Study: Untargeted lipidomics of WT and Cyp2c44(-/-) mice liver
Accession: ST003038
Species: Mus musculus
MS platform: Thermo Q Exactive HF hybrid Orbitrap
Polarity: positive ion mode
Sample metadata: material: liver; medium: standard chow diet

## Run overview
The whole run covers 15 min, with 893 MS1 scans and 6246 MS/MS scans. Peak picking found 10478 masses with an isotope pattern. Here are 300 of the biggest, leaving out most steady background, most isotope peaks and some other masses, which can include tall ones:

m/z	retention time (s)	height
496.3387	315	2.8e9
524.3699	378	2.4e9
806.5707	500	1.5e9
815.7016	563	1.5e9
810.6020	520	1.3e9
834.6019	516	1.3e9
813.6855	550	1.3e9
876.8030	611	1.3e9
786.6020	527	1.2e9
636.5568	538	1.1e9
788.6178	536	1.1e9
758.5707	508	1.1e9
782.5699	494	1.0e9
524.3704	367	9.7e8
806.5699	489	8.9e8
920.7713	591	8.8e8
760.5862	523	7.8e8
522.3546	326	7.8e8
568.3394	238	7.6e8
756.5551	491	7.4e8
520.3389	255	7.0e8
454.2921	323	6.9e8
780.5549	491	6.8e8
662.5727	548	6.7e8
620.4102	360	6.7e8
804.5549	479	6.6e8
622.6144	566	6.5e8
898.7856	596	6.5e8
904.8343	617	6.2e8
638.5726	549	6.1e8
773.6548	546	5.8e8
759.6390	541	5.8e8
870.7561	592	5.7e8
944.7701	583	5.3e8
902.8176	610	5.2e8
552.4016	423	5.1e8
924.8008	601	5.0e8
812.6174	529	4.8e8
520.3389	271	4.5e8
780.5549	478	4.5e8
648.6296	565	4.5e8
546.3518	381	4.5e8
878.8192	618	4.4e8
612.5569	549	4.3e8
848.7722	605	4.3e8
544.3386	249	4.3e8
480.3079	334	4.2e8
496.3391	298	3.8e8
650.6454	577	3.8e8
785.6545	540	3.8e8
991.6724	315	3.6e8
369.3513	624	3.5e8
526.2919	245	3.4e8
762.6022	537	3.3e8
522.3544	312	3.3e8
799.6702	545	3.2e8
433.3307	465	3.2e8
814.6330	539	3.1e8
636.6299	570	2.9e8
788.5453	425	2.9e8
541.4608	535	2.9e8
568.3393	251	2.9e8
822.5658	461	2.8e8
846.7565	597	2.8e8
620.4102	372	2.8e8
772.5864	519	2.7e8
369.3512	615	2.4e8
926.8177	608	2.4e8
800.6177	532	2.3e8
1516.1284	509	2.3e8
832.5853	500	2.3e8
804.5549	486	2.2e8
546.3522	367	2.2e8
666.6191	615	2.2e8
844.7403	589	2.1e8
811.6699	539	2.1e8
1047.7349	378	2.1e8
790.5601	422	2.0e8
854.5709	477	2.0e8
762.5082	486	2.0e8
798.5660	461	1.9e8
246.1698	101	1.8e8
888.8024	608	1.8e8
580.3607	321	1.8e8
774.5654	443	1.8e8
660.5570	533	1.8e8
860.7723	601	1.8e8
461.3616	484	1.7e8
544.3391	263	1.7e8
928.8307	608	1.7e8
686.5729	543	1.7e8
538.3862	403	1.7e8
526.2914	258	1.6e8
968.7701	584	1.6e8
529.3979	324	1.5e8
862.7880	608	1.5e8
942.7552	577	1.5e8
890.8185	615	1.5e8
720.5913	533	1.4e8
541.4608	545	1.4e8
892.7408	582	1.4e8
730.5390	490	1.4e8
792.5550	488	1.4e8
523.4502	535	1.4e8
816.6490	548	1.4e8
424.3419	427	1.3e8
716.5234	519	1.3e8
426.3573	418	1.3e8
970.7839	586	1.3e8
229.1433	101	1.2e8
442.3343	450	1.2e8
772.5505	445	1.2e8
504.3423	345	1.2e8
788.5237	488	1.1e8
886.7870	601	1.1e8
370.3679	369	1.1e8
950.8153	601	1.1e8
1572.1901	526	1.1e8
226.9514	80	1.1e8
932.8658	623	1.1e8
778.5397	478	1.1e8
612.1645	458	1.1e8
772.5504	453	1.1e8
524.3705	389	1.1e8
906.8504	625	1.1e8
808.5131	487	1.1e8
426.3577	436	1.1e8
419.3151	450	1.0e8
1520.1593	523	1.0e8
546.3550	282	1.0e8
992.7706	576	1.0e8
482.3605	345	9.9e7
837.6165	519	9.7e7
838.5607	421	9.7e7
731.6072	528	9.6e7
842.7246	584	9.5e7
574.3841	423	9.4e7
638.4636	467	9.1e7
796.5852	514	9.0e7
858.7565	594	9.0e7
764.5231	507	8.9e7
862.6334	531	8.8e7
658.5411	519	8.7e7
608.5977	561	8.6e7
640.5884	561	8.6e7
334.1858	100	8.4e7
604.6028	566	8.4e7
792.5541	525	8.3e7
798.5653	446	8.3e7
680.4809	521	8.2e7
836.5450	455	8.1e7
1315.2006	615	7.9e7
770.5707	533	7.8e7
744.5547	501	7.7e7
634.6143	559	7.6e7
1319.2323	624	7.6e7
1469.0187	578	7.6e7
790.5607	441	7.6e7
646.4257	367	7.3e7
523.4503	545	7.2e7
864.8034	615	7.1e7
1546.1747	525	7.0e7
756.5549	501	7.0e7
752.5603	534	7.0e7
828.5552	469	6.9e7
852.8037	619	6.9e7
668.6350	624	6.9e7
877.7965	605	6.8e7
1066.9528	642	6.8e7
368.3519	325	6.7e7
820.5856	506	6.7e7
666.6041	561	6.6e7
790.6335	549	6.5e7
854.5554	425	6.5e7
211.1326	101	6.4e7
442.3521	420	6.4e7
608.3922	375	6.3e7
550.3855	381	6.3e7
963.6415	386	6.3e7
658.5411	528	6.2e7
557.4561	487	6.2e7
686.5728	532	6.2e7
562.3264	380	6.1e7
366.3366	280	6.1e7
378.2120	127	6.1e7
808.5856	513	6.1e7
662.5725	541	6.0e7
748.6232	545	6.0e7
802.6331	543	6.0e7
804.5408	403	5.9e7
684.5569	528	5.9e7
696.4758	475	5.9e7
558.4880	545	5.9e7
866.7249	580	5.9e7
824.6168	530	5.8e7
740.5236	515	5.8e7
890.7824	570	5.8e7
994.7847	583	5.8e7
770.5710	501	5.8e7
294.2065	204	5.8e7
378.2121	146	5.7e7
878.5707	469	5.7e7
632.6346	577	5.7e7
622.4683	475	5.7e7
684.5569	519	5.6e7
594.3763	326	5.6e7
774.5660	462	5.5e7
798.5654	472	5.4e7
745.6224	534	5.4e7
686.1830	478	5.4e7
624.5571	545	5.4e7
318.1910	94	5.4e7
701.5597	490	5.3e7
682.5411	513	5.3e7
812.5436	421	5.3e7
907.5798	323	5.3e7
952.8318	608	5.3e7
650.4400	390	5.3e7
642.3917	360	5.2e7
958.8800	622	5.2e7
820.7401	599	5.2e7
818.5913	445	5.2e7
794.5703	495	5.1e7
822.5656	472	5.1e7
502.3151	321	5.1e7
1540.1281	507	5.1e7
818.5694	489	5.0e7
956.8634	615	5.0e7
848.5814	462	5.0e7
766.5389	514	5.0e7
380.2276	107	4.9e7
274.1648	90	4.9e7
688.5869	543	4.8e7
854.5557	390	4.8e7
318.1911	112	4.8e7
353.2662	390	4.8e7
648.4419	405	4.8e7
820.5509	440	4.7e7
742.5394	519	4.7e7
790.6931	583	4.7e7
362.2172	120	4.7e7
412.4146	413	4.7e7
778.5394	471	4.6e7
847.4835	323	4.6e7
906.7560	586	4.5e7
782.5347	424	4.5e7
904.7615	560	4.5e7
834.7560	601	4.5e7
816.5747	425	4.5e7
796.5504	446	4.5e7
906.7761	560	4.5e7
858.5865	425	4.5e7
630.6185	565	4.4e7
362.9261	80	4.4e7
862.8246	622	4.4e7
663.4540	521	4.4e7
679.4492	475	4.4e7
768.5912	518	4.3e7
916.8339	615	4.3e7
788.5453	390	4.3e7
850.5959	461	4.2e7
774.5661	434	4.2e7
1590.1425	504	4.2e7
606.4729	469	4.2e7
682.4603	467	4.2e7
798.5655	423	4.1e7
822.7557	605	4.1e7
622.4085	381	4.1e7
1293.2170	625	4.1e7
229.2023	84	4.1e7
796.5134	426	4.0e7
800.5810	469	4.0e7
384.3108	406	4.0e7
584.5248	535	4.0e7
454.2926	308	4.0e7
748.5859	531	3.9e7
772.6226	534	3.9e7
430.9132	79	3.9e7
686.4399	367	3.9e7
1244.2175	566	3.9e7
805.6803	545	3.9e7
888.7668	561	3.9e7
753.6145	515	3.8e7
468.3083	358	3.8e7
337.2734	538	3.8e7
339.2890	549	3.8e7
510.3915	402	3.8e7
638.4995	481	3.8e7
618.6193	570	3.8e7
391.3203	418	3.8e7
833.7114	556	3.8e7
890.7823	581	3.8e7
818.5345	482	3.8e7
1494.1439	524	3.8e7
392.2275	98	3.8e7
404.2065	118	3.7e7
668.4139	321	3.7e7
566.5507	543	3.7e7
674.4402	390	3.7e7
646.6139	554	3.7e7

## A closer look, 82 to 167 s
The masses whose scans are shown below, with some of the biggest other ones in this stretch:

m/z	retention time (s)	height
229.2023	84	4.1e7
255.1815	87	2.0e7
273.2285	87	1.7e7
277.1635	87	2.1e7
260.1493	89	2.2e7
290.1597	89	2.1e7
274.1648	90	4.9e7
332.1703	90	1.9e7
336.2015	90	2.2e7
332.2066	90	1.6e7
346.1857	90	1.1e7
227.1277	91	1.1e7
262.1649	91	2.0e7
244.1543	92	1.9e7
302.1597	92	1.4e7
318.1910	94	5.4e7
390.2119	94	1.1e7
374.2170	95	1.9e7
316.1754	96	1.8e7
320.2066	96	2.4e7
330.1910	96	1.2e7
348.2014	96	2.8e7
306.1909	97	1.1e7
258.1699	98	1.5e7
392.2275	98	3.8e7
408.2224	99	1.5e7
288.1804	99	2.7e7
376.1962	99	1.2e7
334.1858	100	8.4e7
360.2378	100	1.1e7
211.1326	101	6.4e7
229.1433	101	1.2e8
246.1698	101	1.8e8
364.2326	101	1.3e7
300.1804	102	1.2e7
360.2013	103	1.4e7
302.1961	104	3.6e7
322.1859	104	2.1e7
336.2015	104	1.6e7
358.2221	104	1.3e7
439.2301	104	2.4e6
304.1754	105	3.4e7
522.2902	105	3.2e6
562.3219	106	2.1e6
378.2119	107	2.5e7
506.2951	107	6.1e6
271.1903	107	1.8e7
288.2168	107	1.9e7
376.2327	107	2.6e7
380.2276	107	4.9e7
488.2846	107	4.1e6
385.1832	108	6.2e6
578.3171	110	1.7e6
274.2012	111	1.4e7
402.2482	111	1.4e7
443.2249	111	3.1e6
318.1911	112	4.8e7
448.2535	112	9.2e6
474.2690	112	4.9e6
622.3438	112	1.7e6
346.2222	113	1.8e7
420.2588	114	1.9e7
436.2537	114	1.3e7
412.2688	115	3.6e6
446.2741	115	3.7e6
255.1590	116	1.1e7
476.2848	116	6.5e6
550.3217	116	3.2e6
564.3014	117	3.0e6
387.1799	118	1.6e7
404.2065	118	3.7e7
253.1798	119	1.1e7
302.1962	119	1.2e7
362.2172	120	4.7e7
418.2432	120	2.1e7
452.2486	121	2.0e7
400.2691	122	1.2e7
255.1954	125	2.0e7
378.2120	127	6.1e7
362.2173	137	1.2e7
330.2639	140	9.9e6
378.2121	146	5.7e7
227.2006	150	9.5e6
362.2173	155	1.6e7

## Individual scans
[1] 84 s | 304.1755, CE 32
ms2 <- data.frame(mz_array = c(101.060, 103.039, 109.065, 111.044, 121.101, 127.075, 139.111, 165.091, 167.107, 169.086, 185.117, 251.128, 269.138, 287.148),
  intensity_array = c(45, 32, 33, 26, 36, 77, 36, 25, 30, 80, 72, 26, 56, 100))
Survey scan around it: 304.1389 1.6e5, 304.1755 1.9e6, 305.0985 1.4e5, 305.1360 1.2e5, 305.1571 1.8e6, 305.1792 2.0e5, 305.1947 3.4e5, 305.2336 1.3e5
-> Composition C14H26NO6+; not identified further.
Annotated peaks:
101.060 = C5H9O2+
103.039 = C4H7O3+
109.065 = C7H9O+
111.044 = C6H7O2+
127.075 = C7H11O2+
139.111 = C9H15O+
165.091 = C10H13O2+
167.107 = C10H15O2+
169.086 = C9H13O3+
185.117 = C10H17O3+
251.128 = C14H19O4+ (2 H2O + NH3 lost)
269.138 = C14H21O5+ (H2O + NH3 lost)
287.148 = C14H23O6+ (NH3 lost)

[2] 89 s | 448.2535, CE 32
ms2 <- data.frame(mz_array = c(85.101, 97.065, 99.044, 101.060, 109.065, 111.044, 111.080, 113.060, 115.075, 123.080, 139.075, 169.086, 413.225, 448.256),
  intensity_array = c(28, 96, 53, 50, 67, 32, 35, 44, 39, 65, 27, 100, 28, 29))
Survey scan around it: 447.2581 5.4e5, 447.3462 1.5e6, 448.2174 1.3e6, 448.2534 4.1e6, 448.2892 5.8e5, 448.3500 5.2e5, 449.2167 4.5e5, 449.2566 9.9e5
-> Best ion formula, uncertain: C21H38NO9+. Another ion of the same compound would help confirm this.
Annotated peaks:
85.101 = C6H13+
97.065 = C6H9O+
99.044 = C5H7O2+
101.060 = C5H9O2+
109.065 = C7H9O+
111.044 = C6H7O2+
111.080 = C7H11O+
113.060 = C6H9O2+
115.075 = C6H11O2+
139.075 = C8H11O2+
169.086 = C9H13O3+
448.256 = precursor

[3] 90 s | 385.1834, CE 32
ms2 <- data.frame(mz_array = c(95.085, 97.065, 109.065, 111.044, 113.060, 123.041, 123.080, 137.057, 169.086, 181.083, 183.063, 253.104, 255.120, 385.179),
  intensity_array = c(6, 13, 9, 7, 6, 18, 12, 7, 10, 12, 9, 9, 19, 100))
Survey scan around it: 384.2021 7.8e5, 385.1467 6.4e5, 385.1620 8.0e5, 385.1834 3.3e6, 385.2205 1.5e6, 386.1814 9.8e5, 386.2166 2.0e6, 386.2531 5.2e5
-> Fragments with one fitting formula: 95.085 C7H11+. The spectrum may be mixed.

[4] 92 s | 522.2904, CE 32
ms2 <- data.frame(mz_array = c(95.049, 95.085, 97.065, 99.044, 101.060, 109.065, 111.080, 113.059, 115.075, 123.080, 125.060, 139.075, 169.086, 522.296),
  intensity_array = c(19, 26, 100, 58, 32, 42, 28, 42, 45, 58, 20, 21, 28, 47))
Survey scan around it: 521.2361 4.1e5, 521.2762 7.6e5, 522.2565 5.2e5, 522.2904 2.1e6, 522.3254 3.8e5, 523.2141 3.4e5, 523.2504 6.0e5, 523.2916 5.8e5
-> Candidate ion formulas, none certain: C24H44NO11+ 0.54. If C24H44NO11+: peaks explained: 169.086 C9H13O3+, 139.075 C8H11O2+, 125.060 C7H9O2+, 115.075 C6H11O2+, 113.059 C6H9O2+, 111.080 C7H11O+, 109.065 C7H9O+, 101.060 C5H9O2+, 99.044 C5H7O2+, 97.065 C6H9O+, 95.085 C7H11+, 95.049 C6H7O+.

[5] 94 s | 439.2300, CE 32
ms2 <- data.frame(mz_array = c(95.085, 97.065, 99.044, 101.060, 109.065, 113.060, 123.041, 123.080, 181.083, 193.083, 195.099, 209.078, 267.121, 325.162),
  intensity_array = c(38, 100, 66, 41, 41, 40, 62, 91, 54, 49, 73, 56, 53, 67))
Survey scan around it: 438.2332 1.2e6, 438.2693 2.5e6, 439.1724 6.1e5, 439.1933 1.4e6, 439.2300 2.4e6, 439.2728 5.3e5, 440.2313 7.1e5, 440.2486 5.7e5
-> Fragments with one fitting formula: 95.085 C7H11+. Candidate ion formulas, none certain: C21H36NaO8+ 0.19. The spectrum may be mixed.

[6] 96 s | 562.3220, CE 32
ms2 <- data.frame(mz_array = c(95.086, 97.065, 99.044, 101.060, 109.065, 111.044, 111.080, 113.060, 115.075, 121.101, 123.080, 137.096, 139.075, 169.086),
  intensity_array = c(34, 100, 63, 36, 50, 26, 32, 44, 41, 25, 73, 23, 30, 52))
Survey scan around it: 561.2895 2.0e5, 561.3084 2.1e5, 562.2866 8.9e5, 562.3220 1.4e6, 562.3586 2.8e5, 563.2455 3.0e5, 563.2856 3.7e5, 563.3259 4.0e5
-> Best ion formula, uncertain: C27H48NO11+. Another ion of the same compound would help confirm this.
Annotated peaks:
95.086 = C7H11+
97.065 = C6H9O+
99.044 = C5H7O2+
101.060 = C5H9O2+
109.065 = C7H9O+
111.044 = C6H7O2+
111.080 = C7H11O+
113.060 = C6H9O2+
115.075 = C6H11O2+
137.096 = C9H13O+
139.075 = C8H11O2+
169.086 = C9H13O3+

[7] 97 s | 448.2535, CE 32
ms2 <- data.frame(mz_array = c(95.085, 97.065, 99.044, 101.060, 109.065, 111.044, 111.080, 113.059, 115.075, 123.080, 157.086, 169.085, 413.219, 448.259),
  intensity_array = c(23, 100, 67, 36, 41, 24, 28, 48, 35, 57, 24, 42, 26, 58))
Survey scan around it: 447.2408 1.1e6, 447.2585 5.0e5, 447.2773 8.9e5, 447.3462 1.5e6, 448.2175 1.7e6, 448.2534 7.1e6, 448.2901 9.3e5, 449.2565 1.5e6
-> Candidate ion formulas, none certain: C21H38NO9+ 0.86. If right, neutral C21H34O9, [M+NH4]+. If C21H38NO9+: fragments: 413.219 C21H33O8+, 169.085 C9H13O3+, 157.086 C8H13O3+, 115.075 C6H11O2+, 113.059 C6H9O2+, 111.080 C7H11O+, 111.044 C6H7O2+, 109.065 C7H9O+, 101.060 C5H9O2+, 99.044 C5H7O2+, 97.065 C6H9O+, 95.085 C7H11+.

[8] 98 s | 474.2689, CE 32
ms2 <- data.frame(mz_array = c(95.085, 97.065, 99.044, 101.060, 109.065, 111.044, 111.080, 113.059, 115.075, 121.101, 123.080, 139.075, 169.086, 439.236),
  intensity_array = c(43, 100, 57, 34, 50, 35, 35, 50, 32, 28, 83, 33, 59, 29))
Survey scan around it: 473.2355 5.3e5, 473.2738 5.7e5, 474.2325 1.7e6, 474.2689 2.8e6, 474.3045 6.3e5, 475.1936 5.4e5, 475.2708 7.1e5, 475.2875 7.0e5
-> Best ion formula, uncertain: C23H40NO9+. The call may need more than this one scan.
Annotated peaks:
95.085 = C7H11+
97.065 = C6H9O+
99.044 = C5H7O2+
101.060 = C5H9O2+
109.065 = C7H9O+
111.044 = C6H7O2+
111.080 = C7H11O+
113.059 = C6H9O2+
115.075 = C6H11O2+
139.075 = C8H11O2+
169.086 = C9H13O3+

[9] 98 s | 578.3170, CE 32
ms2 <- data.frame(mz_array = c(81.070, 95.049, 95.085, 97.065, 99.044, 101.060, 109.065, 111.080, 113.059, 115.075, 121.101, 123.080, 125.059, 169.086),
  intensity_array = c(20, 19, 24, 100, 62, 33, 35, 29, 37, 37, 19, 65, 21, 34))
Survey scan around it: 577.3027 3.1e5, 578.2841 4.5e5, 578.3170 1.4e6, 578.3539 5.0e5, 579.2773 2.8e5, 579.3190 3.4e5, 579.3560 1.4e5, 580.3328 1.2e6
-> Candidate ion formulas, none certain: C27H48NO12+ 0.51. If C27H48NO12+: assigned ions: 169.086 C9H13O3+, 125.059 C7H9O2+, 115.075 C6H11O2+, 113.059 C6H9O2+, 111.080 C7H11O+, 109.065 C7H9O+, 101.060 C5H9O2+, 99.044 C5H7O2+, 97.065 C6H9O+, 95.085 C7H11+, 95.049 C6H7O+, 81.070 C6H9+.

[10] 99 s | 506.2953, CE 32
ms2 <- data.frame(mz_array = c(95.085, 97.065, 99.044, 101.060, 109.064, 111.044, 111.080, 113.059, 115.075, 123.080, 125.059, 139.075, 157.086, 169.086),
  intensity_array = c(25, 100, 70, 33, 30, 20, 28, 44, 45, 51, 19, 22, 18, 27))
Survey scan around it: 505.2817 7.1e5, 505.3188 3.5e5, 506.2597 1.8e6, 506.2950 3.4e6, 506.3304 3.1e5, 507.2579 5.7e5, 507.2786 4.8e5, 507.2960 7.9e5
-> Best ion formula, uncertain: C24H44NO10+. The call may need more than this one scan.
Annotated peaks:
95.085 = C7H11+
97.065 = C6H9O+
99.044 = C5H7O2+
101.060 = C5H9O2+
109.064 = C7H9O+
111.044 = C6H7O2+
111.080 = C7H11O+
113.059 = C6H9O2+
115.075 = C6H11O2+
125.059 = C7H9O2+
139.075 = C8H11O2+
157.086 = C8H13O3+
169.086 = C9H13O3+

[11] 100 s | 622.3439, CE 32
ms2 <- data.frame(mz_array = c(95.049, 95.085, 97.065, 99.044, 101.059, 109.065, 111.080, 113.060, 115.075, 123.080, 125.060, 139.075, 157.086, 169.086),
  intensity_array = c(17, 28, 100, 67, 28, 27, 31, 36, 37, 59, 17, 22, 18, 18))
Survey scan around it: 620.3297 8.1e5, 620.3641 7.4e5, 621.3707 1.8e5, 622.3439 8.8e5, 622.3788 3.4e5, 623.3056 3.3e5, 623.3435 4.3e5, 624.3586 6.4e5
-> Best ion formula, uncertain: C29H52NO13+.
Annotated peaks:
95.049 = C6H7O+
95.085 = C7H11+
97.065 = C6H9O+
99.044 = C5H7O2+
101.059 = C5H9O2+
109.065 = C7H9O+
111.080 = C7H11O+
113.060 = C6H9O2+
115.075 = C6H11O2+
125.060 = C7H9O2+
139.075 = C8H11O2+
157.086 = C8H13O3+
169.086 = C9H13O3+

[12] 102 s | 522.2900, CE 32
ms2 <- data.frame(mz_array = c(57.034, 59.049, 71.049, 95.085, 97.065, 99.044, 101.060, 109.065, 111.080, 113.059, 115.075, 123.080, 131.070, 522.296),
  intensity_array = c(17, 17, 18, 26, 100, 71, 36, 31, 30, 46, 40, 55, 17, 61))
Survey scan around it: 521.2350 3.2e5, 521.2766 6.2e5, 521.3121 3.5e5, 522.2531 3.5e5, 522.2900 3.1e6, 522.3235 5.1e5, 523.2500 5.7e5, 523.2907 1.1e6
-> Fragments with one fitting formula: 95.085 C7H11+, 59.049 C3H7O+, 57.034 C3H5O+. Candidate ion formulas, none certain: C24H44NO11+ 0.42.

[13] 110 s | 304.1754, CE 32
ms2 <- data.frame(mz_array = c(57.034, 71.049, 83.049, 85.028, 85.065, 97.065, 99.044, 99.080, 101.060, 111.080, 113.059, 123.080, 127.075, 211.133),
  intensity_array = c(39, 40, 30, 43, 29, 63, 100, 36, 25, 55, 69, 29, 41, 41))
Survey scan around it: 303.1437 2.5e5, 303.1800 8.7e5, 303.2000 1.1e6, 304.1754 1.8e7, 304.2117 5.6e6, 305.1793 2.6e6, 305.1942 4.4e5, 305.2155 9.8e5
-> Best ion formula, uncertain: C14H26NO6+.
Annotated peaks:
57.034 = C3H5O+
71.049 = C4H7O+
83.049 = C5H7O+
85.028 = C4H5O2+
85.065 = C5H9O+
97.065 = C6H9O+
99.044 = C5H7O2+
99.080 = C6H11O+
101.060 = C5H9O2+
111.080 = C7H11O+
113.059 = C6H9O2+
127.075 = C7H11O2+
211.133 = C12H19O3+ (C2H7NO3 lost)

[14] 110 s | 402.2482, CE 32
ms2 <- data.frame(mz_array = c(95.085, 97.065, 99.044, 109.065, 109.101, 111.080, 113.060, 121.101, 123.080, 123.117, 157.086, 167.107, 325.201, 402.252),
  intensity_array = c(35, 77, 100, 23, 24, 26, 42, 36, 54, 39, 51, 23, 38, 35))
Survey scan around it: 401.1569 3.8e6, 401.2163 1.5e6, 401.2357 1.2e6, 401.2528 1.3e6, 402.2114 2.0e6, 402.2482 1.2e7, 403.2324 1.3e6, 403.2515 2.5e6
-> Best ion formula, uncertain: C20H36NO7+.
Annotated peaks:
95.085 = C7H11+
97.065 = C6H9O+
99.044 = C5H7O2+
109.065 = C7H9O+
109.101 = C8H13+
111.080 = C7H11O+
113.060 = C6H9O2+
157.086 = C8H13O3+
167.107 = C10H15O2+
325.201 = C18H29O5+ (C2H7NO2 lost)
402.252 = precursor

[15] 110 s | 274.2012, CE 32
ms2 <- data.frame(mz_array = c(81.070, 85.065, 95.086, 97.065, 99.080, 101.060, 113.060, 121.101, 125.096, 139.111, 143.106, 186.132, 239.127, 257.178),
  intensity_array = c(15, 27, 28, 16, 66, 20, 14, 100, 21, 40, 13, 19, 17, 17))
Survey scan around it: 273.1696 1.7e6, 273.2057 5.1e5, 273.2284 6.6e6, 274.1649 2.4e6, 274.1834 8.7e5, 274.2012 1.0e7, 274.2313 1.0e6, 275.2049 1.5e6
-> C14H28NO4+; most likely C14H24O4 as [M+NH4]+. No structure assigned.
Annotated peaks:
81.070 = C6H9+
85.065 = C5H9O+
95.086 = C7H11+
97.065 = C6H9O+
99.080 = C6H11O+
101.060 = C5H9O2+
113.060 = C6H9O2+
125.096 = C8H13O+
139.111 = C9H15O+
143.106 = C8H15O2+

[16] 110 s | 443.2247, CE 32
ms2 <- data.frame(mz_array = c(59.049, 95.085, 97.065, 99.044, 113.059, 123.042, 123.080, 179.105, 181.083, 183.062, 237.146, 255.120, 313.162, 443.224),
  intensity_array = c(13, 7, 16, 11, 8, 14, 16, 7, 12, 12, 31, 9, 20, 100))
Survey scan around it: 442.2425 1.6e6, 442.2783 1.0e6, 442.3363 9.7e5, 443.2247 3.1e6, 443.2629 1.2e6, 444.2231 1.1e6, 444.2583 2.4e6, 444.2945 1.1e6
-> Fragments with one fitting formula: 95.085 C7H11+, 59.049 C3H7O+. Candidate ion formulas, none certain: C20H36NaO9+ 0.15.

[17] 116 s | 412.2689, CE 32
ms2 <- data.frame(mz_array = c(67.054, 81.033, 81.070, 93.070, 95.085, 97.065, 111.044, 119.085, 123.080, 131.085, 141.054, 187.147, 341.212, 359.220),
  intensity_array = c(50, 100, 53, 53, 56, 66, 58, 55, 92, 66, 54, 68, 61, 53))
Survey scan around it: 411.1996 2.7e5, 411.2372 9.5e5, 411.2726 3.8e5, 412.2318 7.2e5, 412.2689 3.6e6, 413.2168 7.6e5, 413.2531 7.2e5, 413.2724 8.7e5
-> Best ion formula, uncertain: C22H38NO6+.
Annotated peaks:
67.054 = C5H7+
81.033 = C5H5O+
81.070 = C6H9+
93.070 = C7H9+
95.085 = C7H11+
97.065 = C6H9O+
111.044 = C6H7O2+
119.085 = C9H11+
131.085 = C10H11+
141.054 = C7H9O3+
187.147 = C14H19+
341.212 = C22H29O3+
359.220 = C22H31O4+ (2 H2O + NH3 lost)

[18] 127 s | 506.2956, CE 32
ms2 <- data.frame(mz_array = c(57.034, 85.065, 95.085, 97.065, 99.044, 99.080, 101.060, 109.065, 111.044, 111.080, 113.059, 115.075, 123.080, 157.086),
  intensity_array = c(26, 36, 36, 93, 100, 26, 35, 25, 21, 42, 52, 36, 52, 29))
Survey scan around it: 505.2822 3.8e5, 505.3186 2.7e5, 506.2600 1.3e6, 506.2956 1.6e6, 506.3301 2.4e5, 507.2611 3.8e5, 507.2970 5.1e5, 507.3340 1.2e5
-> Best ion formula, uncertain: C24H44NO10+. Another ion of the same compound would help confirm this. The spectrum may be mixed.
Annotated peaks:
57.034 = C3H5O+
85.065 = C5H9O+
95.085 = C7H11+
97.065 = C6H9O+
99.044 = C5H7O2+
99.080 = C6H11O+
101.060 = C5H9O2+
109.065 = C7H9O+
111.044 = C6H7O2+
111.080 = C7H11O+
113.059 = C6H9O2+
115.075 = C6H11O2+
157.086 = C8H13O3+

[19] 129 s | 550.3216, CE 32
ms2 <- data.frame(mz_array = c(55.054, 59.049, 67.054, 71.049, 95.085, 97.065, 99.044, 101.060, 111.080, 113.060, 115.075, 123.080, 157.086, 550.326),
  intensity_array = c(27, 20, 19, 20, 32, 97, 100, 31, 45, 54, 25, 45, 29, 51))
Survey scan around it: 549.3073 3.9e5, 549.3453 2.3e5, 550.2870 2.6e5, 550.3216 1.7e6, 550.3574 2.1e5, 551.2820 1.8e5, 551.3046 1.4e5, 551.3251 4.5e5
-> Fragments with one fitting formula: 95.085 C7H11+, 67.054 C5H7+, 59.049 C3H7O+, 55.054 C4H7+. Candidate ion formulas, none certain: C26H48NO11+ 0.43.

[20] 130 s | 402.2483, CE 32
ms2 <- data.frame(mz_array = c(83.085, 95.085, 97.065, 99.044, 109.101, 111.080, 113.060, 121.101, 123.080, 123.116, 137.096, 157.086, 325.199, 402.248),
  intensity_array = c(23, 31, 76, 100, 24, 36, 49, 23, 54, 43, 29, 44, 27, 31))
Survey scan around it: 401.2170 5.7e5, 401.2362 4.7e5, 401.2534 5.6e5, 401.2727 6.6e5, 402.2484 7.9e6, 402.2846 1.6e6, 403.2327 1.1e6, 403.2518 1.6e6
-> Best ion formula, uncertain: C20H36NO7+.
Annotated peaks:
83.085 = C6H11+
95.085 = C7H11+
97.065 = C6H9O+
99.044 = C5H7O2+
109.101 = C8H13+
111.080 = C7H11O+
113.060 = C6H9O2+
137.096 = C9H13O+
157.086 = C8H13O3+
325.199 = C18H29O5+ (C2H7NO2 lost)
402.248 = precursor

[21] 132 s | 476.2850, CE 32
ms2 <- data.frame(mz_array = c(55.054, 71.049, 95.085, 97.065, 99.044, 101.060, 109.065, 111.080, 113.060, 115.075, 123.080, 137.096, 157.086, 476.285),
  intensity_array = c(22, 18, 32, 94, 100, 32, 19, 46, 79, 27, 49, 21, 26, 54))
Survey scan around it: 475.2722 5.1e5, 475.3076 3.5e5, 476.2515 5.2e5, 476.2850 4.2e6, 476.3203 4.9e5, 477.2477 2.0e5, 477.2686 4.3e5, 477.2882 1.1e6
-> Best ion formula, uncertain: C23H42NO9+.
Annotated peaks:
55.054 = C4H7+
71.049 = C4H7O+
95.085 = C7H11+
97.065 = C6H9O+
99.044 = C5H7O2+
101.060 = C5H9O2+
109.065 = C7H9O+
111.080 = C7H11O+
113.060 = C6H9O2+
115.075 = C6H11O2+
137.096 = C9H13O+
157.086 = C8H13O3+
476.285 = precursor

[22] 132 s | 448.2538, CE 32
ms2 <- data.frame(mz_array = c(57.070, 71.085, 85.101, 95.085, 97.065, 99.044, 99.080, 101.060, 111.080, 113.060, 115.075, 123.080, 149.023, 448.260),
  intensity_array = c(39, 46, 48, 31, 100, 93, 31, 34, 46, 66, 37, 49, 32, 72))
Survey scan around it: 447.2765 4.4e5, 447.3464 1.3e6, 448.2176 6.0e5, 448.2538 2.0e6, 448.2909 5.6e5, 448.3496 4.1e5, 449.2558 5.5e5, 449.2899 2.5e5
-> Candidate ion formulas, none certain: C21H38NO9+ 0.61; C25H38NO4S+ 0.09. If C21H38NO9+: fragment formulas: 149.023 C8H5O3+, 115.075 C6H11O2+, 113.060 C6H9O2+, 111.080 C7H11O+, 101.060 C5H9O2+, 99.080 C6H11O+, 99.044 C5H7O2+, 97.065 C6H9O+, 95.085 C7H11+, 85.101 C6H13+, 71.085 C5H11+, 57.070 C4H9+.

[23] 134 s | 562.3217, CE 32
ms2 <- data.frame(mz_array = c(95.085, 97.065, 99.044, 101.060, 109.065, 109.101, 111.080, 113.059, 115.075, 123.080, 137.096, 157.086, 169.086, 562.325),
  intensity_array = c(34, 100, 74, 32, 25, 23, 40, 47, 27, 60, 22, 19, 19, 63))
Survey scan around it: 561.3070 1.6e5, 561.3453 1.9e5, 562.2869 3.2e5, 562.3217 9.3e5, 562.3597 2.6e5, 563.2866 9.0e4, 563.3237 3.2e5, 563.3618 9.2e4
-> Fragments with one fitting formula: 157.086 C8H13O3+, 109.101 C8H13+, 95.085 C7H11+. Candidate ion formulas, none certain: C27H48NO11+ 0.42.

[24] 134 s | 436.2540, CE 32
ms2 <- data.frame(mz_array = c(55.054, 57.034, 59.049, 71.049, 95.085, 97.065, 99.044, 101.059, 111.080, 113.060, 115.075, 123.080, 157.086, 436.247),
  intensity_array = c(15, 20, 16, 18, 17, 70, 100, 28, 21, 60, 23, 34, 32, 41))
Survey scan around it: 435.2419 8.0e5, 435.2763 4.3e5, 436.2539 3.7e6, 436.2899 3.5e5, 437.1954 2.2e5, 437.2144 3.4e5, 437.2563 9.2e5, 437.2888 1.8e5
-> C20H38NO9+; most likely C20H34O9 as [M+NH4]+. No structure assigned.
Annotated peaks:
55.054 = C4H7+
57.034 = C3H5O+
59.049 = C3H7O+
71.049 = C4H7O+
95.085 = C7H11+
97.065 = C6H9O+
99.044 = C5H7O2+
101.059 = C5H9O2+
111.080 = C7H11O+
113.060 = C6H9O2+
115.075 = C6H11O2+
157.086 = C8H13O3+

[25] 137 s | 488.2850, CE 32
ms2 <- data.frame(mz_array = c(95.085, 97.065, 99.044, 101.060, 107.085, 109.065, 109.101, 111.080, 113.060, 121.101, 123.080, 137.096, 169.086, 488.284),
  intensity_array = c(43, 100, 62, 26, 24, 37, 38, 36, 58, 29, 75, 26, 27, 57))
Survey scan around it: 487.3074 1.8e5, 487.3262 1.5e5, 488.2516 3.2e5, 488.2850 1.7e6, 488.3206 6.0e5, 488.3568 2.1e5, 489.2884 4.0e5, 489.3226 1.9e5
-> C24H42NO9+; most likely C24H38O9 as [M+NH4]+. No structure assigned.
Annotated peaks:
95.085 = C7H11+
97.065 = C6H9O+
99.044 = C5H7O2+
101.060 = C5H9O2+
107.085 = C8H11+
109.065 = C7H9O+
109.101 = C8H13+
111.080 = C7H11O+
113.060 = C6H9O2+
137.096 = C9H13O+
169.086 = C9H13O3+
488.284 = precursor

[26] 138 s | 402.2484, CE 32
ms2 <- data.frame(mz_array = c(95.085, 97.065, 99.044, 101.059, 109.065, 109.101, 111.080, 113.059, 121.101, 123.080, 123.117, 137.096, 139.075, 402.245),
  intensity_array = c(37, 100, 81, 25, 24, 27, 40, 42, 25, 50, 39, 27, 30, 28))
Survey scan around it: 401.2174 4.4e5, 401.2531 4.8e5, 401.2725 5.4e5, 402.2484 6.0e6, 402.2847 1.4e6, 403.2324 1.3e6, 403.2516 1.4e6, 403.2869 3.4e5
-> Best ion formula, uncertain: C20H36NO7+.
Annotated peaks:
95.085 = C7H11+
97.065 = C6H9O+
99.044 = C5H7O2+
101.059 = C5H9O2+
109.065 = C7H9O+
109.101 = C8H13+
111.080 = C7H11O+
113.059 = C6H9O2+
137.096 = C9H13O+
139.075 = C8H11O2+
402.245 = precursor

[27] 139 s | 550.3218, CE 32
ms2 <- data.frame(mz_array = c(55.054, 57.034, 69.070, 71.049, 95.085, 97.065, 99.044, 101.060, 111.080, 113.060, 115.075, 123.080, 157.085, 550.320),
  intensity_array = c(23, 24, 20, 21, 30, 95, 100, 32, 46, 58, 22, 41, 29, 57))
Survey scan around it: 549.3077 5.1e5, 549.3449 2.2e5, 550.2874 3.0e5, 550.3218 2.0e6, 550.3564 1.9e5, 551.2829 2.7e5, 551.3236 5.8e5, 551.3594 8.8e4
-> Fragments with one fitting formula: 95.085 C7H11+, 69.070 C5H9+, 57.034 C3H5O+, 55.054 C4H7+. Candidate ion formulas, none certain: C26H48NO11+ 0.47.

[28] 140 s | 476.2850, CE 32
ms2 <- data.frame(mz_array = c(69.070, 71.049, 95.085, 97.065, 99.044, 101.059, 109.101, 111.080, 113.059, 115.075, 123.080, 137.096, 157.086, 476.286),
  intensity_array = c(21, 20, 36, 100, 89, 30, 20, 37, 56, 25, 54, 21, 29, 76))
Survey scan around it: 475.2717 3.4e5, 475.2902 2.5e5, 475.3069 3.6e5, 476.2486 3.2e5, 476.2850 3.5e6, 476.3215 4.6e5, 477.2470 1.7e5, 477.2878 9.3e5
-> Best ion formula, uncertain: C23H42NO9+.
Annotated peaks:
69.070 = C5H9+
71.049 = C4H7O+
95.085 = C7H11+
97.065 = C6H9O+
99.044 = C5H7O2+
101.059 = C5H9O2+
109.101 = C8H13+
111.080 = C7H11O+
113.059 = C6H9O2+
115.075 = C6H11O2+
137.096 = C9H13O+
157.086 = C8H13O3+
476.286 = precursor

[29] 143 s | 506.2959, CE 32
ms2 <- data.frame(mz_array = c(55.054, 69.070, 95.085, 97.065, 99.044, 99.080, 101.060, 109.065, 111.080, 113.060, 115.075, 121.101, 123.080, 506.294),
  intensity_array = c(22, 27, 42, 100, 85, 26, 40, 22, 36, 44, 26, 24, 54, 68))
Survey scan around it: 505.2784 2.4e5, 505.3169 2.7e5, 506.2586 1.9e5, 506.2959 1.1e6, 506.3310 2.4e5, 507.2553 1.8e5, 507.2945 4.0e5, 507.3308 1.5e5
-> Best ion formula, uncertain: C24H44NO10+. Another ion of the same compound would help confirm this.
Annotated peaks:
55.054 = C4H7+
69.070 = C5H9+
95.085 = C7H11+
97.065 = C6H9O+
99.044 = C5H7O2+
99.080 = C6H11O+
101.060 = C5H9O2+
109.065 = C7H9O+
111.080 = C7H11O+
113.060 = C6H9O2+
115.075 = C6H11O2+
506.294 = precursor

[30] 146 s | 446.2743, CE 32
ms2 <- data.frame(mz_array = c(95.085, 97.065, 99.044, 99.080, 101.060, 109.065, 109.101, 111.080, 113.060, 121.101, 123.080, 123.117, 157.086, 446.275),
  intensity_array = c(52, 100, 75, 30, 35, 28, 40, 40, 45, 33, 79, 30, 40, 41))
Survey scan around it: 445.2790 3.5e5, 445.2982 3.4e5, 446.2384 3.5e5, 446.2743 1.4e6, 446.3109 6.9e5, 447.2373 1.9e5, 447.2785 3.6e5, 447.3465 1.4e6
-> C22H40NO8+; most likely C22H36O8 as [M+NH4]+. No structure assigned.
Annotated peaks:
95.085 = C7H11+
97.065 = C6H9O+
99.044 = C5H7O2+
99.080 = C6H11O+
101.060 = C5H9O2+
109.065 = C7H9O+
109.101 = C8H13+
111.080 = C7H11O+
113.060 = C6H9O2+
157.086 = C8H13O3+
446.275 = precursor

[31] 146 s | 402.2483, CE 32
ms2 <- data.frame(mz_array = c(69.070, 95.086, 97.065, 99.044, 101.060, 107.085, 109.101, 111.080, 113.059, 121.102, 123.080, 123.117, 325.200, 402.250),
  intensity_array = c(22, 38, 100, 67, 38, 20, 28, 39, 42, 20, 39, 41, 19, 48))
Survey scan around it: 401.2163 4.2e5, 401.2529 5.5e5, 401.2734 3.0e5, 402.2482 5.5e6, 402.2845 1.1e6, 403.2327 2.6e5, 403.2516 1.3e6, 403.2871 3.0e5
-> Best ion formula, uncertain: C20H36NO7+.
Annotated peaks:
69.070 = C5H9+
95.086 = C7H11+
97.065 = C6H9O+
99.044 = C5H7O2+
101.060 = C5H9O2+
107.085 = C8H11+
109.101 = C8H13+
111.080 = C7H11O+
113.059 = C6H9O2+
325.200 = C18H29O5+ (C2H7NO2 lost)
402.250 = precursor

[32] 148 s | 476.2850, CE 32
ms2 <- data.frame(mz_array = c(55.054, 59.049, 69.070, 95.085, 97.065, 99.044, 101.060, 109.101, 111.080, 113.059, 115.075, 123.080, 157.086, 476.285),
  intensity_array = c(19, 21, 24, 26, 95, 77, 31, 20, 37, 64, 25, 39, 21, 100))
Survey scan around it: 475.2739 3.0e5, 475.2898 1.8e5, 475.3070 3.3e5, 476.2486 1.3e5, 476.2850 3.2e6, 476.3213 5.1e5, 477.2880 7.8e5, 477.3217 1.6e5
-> Best ion formula, uncertain: C23H42NO9+.
Annotated peaks:
55.054 = C4H7+
59.049 = C3H7O+
69.070 = C5H9+
95.085 = C7H11+
97.065 = C6H9O+
99.044 = C5H7O2+
101.060 = C5H9O2+
109.101 = C8H13+
111.080 = C7H11O+
113.059 = C6H9O2+
115.075 = C6H11O2+
157.086 = C8H13O3+
476.285 = precursor

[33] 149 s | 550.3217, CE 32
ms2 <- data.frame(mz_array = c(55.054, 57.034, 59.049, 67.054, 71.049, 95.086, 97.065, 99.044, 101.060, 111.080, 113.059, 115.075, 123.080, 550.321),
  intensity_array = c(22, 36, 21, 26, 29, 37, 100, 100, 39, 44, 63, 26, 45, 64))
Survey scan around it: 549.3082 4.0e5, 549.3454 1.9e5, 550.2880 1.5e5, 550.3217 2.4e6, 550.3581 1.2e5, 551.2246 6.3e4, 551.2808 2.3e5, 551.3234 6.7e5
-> Candidate ion formulas, none certain: C26H48NO11+ 0.70. If C26H48NO11+: fragments: 115.075 C6H11O2+, 113.059 C6H9O2+, 111.080 C7H11O+, 101.060 C5H9O2+, 99.044 C5H7O2+, 97.065 C6H9O+, 95.086 C7H11+, 71.049 C4H7O+, 67.054 C5H7+, 59.049 C3H7O+, 57.034 C3H5O+, 55.054 C4H7+.

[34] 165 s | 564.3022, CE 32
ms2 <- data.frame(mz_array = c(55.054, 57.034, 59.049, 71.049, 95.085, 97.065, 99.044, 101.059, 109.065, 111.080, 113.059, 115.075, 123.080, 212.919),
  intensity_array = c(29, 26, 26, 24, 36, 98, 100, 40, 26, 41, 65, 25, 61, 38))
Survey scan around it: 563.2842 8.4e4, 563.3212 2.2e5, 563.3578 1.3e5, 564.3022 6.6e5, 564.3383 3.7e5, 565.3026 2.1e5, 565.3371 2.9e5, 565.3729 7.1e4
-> Best ion formula, uncertain: C27H42N5O8+. The call may need more than this one scan.
Annotated peaks:
55.054 = C4H7+
57.034 = C3H5O+
59.049 = C3H7O+
71.049 = C4H7O+
95.085 = C7H11+
97.065 = C6H9O+
99.044 = C5H7O2+
101.059 = C5H9O2+
109.065 = C7H9O+
111.080 = C7H11O+
113.059 = C6H9O2+
115.075 = C6H11O2+

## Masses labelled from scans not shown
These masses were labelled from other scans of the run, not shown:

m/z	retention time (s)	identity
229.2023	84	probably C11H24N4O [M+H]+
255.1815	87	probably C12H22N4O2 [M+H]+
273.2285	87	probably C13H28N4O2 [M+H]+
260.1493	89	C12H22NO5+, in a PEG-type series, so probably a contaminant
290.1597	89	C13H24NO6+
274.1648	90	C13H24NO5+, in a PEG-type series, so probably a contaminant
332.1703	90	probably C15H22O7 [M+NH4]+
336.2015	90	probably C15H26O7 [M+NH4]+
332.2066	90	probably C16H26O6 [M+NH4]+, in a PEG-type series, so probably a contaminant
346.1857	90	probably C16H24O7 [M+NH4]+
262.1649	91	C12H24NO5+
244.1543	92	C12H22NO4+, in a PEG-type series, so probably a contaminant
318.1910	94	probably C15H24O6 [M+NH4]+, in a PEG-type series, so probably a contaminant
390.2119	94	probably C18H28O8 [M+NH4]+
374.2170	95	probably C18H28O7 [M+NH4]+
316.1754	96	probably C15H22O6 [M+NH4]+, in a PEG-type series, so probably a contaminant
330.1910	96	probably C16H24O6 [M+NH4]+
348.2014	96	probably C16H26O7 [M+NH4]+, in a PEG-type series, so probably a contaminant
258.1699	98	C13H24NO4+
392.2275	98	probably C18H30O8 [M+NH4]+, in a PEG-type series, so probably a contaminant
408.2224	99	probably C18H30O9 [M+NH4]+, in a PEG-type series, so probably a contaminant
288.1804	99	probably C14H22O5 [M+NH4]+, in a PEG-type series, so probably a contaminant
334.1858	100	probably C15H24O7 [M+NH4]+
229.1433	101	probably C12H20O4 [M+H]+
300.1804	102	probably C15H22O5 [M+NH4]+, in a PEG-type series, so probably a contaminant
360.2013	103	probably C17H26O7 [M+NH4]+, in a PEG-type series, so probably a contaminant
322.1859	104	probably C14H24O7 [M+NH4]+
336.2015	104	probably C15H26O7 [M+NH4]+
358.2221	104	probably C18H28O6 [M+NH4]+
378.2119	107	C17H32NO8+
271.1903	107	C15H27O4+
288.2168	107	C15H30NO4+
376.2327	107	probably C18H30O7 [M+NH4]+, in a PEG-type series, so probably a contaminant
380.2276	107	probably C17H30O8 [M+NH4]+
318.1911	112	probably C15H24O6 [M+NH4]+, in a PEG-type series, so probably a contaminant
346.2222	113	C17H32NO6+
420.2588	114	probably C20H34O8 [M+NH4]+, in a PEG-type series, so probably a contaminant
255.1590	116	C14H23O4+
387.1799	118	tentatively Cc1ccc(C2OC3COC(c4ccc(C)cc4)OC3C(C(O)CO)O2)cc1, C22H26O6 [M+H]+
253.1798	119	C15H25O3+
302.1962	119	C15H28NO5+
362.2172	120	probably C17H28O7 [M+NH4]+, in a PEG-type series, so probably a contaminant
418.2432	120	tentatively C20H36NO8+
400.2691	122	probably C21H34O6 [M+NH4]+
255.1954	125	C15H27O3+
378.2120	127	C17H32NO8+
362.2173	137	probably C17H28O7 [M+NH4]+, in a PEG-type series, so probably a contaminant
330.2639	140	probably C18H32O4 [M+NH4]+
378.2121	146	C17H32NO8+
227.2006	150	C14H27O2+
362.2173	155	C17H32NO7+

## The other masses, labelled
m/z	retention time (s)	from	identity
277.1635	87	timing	probably [M+Na]+ of the molecule that gives 255.1815 (C12H22N4O2)
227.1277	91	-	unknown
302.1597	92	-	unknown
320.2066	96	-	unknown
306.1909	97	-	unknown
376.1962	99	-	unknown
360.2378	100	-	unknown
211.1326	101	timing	probably [M+H-H2O]+ of the molecule that gives 229.1433 (C12H20O4)
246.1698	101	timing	probably [M+NH4]+ of the molecule that gives 229.1433 (C12H20O4)
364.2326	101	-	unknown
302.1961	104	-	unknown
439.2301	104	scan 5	unknown
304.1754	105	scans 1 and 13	C14H26NO6+, in a PEG-type series, so probably a contaminant
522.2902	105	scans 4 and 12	unknown
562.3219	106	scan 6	tentatively C27H48NO11+
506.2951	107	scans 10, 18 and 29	tentatively C24H44NO10+
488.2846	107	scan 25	probably C24H38O9 [M+NH4]+
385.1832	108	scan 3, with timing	probably [M+Na]+ of the molecule that gives 380.2276 (C17H30O8)
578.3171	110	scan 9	unknown
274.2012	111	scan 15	probably C14H24O4 [M+NH4]+
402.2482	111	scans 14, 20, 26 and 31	tentatively C20H36NO7+
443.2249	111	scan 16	unknown
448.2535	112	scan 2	tentatively C21H38NO9+, in a PEG-type series, so probably a contaminant
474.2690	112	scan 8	tentatively C23H40NO9+
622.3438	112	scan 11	tentatively C29H52NO13+
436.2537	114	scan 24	probably C20H34O9 [M+NH4]+, in a PEG-type series, so probably a contaminant
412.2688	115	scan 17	tentatively C22H38NO6+
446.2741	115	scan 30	probably C22H36O8 [M+NH4]+
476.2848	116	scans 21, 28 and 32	tentatively C23H42NO9+, in a PEG-type series, so probably a contaminant
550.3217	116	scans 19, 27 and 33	unknown
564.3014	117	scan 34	tentatively C27H42N5O8+
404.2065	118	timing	probably [M+NH4]+ of the molecule that gives 387.1799 (C22H26O6)
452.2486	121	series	likely a PEG-type polymer or detergent, in a series 44.026 Da apart in neutral mass

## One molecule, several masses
- At 87 s, 2 masses probably come from one molecule, C12H22N4O2: 255.1815 [M+H]+ and 277.1635 [M+Na]+.
- At 101 s, 3 masses probably come from one molecule, C12H20O4: 229.1433 [M+H]+, 246.1698 [M+NH4]+ and 211.1326 [M+H-H2O]+.
- At 107 s, 2 masses probably come from one molecule, C17H30O8: 380.2276 [M+NH4]+ and 385.1832 [M+Na]+.
- At 118 s, 2 masses probably come from one molecule, tentatively Cc1ccc(C2OC3COC(c4ccc(C)cc4)OC3C(C(O)CO)O2)cc1 (C22H26O6): 387.1799 [M+H]+ and 404.2065 [M+NH4]+.